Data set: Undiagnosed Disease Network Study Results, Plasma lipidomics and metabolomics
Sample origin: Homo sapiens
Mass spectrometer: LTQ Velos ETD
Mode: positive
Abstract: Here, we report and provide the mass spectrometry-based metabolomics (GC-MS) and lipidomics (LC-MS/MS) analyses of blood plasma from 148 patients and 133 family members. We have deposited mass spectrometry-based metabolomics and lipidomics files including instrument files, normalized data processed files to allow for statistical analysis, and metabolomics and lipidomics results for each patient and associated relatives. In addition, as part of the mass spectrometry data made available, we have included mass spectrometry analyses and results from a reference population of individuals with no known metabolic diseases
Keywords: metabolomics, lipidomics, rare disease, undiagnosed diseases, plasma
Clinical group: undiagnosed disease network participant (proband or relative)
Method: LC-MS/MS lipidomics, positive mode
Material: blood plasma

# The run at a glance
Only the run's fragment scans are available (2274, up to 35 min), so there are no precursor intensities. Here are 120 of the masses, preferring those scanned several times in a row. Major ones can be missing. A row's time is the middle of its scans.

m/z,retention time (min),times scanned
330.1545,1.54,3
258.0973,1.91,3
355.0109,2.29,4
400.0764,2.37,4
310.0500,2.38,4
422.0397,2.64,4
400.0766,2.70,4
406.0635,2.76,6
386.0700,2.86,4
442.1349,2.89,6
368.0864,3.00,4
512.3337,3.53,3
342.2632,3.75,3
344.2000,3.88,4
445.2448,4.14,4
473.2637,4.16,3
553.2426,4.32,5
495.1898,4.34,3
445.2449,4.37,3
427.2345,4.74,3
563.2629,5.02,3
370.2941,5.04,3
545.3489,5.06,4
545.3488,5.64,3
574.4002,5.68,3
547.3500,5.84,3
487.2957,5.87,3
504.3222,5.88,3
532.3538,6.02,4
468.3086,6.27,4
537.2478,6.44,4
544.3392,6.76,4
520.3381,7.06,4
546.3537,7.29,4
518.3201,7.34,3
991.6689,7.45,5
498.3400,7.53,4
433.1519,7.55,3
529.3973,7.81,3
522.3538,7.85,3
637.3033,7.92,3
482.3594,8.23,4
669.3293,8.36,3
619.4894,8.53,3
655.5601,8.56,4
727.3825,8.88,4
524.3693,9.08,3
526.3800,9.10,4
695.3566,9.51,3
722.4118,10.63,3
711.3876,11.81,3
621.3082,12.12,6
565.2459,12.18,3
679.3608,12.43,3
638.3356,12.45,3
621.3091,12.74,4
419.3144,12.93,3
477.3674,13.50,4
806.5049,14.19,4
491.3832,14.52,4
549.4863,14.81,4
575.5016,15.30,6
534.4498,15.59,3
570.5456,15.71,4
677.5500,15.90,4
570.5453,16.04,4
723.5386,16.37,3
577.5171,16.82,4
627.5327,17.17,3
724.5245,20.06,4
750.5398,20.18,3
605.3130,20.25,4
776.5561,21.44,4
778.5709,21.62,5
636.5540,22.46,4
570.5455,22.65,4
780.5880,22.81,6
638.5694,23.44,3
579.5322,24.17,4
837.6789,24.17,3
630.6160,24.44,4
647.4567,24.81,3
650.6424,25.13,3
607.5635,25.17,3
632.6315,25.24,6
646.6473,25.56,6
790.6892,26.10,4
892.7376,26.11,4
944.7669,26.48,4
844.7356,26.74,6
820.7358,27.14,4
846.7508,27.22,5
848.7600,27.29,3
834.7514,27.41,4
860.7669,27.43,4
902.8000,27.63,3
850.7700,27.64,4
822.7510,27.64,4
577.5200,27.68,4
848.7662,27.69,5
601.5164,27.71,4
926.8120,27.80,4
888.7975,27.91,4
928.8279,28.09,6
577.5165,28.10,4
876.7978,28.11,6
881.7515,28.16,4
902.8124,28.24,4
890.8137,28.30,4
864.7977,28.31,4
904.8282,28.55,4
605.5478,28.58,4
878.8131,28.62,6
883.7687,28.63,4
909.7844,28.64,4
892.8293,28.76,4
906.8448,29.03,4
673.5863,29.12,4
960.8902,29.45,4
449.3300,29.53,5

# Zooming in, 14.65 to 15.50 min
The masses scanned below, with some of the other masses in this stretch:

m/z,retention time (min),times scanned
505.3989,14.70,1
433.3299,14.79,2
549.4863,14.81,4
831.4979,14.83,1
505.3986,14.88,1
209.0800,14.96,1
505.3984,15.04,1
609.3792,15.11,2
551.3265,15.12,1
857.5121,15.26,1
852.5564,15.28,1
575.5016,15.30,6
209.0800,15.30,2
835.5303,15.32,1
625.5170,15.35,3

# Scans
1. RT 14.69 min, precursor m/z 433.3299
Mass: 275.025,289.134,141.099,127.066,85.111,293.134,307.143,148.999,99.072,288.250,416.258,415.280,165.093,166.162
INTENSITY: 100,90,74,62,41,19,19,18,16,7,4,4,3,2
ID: Best ion formula, uncertain: C27H45O4+. This scan alone may not settle the call. Some main peaks are unassigned, so the spectrum may be mixed.

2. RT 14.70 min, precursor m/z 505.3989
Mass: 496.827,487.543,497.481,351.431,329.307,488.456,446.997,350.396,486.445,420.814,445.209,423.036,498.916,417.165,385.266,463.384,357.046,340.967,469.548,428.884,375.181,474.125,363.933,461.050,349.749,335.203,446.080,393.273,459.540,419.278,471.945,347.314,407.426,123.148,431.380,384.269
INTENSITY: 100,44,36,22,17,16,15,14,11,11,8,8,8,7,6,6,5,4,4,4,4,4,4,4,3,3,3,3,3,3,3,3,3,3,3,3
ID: Best ion formula, uncertain: C30H53N2O4+. This scan alone may not settle the call. Some main peaks are unassigned, so the spectrum may be mixed.

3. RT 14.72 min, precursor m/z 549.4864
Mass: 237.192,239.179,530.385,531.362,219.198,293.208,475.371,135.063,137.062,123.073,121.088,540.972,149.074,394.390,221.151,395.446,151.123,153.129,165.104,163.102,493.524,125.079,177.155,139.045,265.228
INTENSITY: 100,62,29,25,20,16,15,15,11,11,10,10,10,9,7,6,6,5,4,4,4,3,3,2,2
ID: The ion is C35H65O4+. This scan alone may not settle the call.

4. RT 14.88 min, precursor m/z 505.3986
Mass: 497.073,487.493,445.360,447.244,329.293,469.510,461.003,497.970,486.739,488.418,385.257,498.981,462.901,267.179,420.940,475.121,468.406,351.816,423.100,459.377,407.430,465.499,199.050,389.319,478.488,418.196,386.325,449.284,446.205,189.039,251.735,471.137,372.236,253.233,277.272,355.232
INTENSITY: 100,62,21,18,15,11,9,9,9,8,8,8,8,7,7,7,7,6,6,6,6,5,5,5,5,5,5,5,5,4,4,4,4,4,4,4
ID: Best ion formula, uncertain: C30H53N2O4+. This scan alone may not settle the call. Some main peaks are unassigned, so the spectrum may be mixed.

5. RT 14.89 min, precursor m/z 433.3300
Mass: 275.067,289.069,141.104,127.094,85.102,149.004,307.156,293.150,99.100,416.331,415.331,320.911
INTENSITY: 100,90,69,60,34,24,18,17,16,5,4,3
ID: Best ion formula, uncertain: C27H45O4+. This scan alone may not settle the call. Some main peaks are unassigned, so the spectrum may be mixed.

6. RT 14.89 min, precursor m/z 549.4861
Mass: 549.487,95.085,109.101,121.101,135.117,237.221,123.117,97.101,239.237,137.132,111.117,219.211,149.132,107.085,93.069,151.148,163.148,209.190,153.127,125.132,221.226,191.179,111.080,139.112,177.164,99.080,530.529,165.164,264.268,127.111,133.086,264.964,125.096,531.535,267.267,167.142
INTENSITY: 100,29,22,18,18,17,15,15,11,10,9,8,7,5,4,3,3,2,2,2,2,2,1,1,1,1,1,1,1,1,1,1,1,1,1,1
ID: The ion is C35H65O4+. Confidence 0.99. Class: Glycerolipids.
Peak assignments:
- 93.069: C7H9+
- 95.085: C7H11+
- 97.101: C7H13+
- 99.080: C6H11O+
- 107.085: C8H11+
- 109.101: C8H13+
- 111.080: C7H11O+
- 111.117: C8H15+
- 121.101: C9H13+
- 123.117: C9H15+
- 125.132: C9H17+
- 135.117: C10H15+
- 137.132: C10H17+
- 139.112: C9H15O+
- 149.132: C11H17+
- 151.148: C11H19+
- 153.127: C10H17O+
- 163.148: C12H19+
- 177.164: C13H21+
- 191.179: C14H23+
- 209.190: C14H25O+
- 219.211: C16H27+
- 221.226: C16H29+
- 237.221: C16H29O+
- 239.237: C16H31O+
- 549.487: C35H65O4+ precursor

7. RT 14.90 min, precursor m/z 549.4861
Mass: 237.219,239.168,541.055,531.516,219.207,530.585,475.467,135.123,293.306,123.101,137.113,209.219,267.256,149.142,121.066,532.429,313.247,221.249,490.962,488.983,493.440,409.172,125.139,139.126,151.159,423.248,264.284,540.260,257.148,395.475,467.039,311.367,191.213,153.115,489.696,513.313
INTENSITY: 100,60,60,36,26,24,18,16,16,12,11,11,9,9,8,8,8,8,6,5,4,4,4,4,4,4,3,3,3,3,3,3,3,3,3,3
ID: The ion is C35H65O4+. This scan alone may not settle the call. Some main peaks are unassigned, so the spectrum may be mixed.

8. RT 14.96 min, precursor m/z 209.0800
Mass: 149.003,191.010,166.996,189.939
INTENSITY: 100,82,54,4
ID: Best ion formula, uncertain: C11H13O4+. Some main peaks are unassigned, so the spectrum may be mixed.

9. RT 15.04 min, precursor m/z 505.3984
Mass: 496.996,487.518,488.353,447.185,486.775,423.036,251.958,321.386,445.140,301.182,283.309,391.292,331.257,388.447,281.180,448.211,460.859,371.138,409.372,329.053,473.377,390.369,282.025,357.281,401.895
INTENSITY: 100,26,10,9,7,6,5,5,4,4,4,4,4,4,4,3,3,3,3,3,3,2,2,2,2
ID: Best ion formula, uncertain: C30H53N2O4+. This scan alone may not settle the call. Some main peaks are unassigned, so the spectrum may be mixed.

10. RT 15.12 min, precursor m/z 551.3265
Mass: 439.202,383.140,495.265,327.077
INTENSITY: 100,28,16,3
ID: [M+H]+ of C34H47O4P; best candidate, uncertain: bis(2,4-ditert-butylphenyl) phenyl phosphate, CC(C)(C)c1ccc(OP(=O)(Oc2ccccc2)Oc2ccc(C(C)(C)C)cc2C(C)(C)C)c(C(C)(C)C)c1. Confidence 0.55. Class: Organic phosphoric acids and derivatives.
Peak assignments:
- 383.140: C22H24O4P+
- 439.202: C26H32O4P+
- 495.265: C30H40O4P+
Chance of each structure for C34H47O4P [M+H]+:
- bis(2,4-ditert-butylphenyl) phenyl phosphate, CC(C)(C)c1ccc(OP(=O)(Oc2ccccc2)Oc2ccc(C(C)(C)C)cc2C(C)(C)C)c(C(C)(C)C)c1 (0.55)
- not listed (0.45)

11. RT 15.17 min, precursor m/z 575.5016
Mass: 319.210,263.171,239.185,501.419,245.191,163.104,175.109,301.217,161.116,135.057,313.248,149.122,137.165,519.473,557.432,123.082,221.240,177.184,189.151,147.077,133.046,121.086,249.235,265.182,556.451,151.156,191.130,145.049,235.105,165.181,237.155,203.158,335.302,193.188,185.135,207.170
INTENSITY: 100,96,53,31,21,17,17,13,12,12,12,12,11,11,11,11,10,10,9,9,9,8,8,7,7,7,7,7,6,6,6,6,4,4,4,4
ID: The ion is C37H67O4+. This scan alone may not settle the call. Some main peaks are unassigned, so the spectrum may be mixed.

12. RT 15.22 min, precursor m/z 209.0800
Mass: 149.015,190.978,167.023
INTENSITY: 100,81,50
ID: Best ion formula, uncertain: C11H13O4+. Some main peaks are unassigned, so the spectrum may be mixed.

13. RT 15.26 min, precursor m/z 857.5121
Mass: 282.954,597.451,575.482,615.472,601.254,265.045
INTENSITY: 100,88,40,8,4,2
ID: The ion is C43H79NaO13P+. This scan alone may not settle the call.

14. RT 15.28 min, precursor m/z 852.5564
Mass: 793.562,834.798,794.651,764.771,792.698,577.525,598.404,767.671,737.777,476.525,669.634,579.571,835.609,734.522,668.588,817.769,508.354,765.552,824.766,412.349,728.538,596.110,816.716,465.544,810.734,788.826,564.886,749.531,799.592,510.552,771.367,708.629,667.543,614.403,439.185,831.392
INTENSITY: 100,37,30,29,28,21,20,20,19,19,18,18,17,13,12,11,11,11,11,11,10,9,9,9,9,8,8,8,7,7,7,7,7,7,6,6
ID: Best ion formula, uncertain: C43H83NO13P+. Another ion of the same compound would help confirm this.

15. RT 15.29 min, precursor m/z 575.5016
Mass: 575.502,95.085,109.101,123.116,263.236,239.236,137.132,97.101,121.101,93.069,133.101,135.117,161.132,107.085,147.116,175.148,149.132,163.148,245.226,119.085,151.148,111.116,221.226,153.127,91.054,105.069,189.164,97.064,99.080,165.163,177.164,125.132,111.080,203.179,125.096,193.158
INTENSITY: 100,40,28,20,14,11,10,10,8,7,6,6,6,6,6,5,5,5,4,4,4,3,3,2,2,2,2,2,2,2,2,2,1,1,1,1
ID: The ion is C37H67O4+. Confidence 0.99. Class: Glycerolipids.
Peak assignments:
- 91.054: C7H7+
- 93.069: C7H9+
- 95.085: C7H11+
- 97.064: C6H9O+
- 97.101: C7H13+
- 99.080: C6H11O+
- 105.069: C8H9+
- 107.085: C8H11+
- 109.101: C8H13+
- 111.116: C8H15+
- 119.085: C9H11+
- 121.101: C9H13+
- 123.116: C9H15+
- 133.101: C10H13+
- 135.117: C10H15+
- 137.132: C10H17+
- 147.116: C11H15+
- 149.132: C11H17+
- 151.148: C11H19+
- 153.127: C10H17O+
- 161.132: C12H17+
- 163.148: C12H19+
- 165.163: C12H21+
- 175.148: C13H19+
- 177.164: C13H21+
- 189.164: C14H21+
- 221.226: C16H29+
- 239.236: C16H31O+
- 245.226: C18H29+
- 263.236: C18H31O+
- 575.502: C37H67O4+ precursor

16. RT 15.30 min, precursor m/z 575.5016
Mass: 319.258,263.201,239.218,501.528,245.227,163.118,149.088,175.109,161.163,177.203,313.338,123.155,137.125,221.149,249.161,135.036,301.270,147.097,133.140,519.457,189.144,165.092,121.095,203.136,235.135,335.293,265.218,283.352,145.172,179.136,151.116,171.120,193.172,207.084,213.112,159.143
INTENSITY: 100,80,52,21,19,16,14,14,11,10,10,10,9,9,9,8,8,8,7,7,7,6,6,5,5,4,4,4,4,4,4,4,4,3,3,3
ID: Best ion formula, uncertain: C37H67O4+.

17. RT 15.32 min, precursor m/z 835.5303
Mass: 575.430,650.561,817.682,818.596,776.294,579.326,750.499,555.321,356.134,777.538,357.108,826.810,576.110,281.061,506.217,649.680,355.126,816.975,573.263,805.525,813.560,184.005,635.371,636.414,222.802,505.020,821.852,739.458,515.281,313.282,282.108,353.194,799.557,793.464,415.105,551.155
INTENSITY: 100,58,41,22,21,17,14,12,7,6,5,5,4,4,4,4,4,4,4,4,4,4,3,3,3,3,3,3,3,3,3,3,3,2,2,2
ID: Best ion formula, uncertain: C48H76NaO10+. This scan alone may not settle the call. Confidence 0.72.
Peak assignments:
- 575.430: C35H59O6+
- 579.326: C33H48NaO7+

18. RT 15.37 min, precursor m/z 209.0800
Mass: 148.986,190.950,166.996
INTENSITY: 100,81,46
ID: Likely formula C11H12O4 ([M+H]+, ion C11H13O4+). Some main peaks are unassigned, so the spectrum may be mixed.

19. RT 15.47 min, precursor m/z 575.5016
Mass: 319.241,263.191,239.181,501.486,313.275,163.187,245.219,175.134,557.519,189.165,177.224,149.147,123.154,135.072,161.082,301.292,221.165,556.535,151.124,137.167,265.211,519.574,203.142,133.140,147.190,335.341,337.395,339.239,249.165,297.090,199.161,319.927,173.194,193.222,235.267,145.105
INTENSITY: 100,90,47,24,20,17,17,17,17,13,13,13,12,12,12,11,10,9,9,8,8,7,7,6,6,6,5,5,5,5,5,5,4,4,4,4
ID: The ion is C37H67O4+. This scan alone may not settle the call.

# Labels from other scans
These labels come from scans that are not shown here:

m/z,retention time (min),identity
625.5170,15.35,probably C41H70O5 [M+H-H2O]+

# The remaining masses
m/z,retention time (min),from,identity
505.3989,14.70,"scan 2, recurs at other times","tentatively C30H53N2O4+ (the spectrum may be mixed) (perhaps background, or a peak's tail)"
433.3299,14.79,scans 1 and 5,tentatively C27H45O4+ (the spectrum may be mixed)
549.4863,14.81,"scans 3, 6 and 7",probably C35H65O4+
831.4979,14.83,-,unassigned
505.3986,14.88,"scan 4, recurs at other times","tentatively C30H53N2O4+ (the spectrum may be mixed) (perhaps background, or a peak's tail)"
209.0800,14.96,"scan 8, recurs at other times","tentatively C11H13O4+ (the spectrum may be mixed) (perhaps background, or a peak's tail)"
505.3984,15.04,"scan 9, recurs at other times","tentatively C30H53N2O4+ (the spectrum may be mixed) (perhaps background, or a peak's tail)"
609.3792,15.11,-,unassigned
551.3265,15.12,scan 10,"tentatively bis(2,4-ditert-butylphenyl) phenyl phosphate, C34H47O4P [M+H]+, usually a lab contaminant"
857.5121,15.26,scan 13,probably C43H79NaO13P+
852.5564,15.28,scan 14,tentatively C43H83NO13P+
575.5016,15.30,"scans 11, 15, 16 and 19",probably C37H67O4+ (the spectrum may be mixed)
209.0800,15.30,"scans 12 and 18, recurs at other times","probably C11H12O4 [M+H]+ (the spectrum may be mixed) (perhaps background, or a peak's tail)"
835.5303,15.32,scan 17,tentatively C48H76NaO10+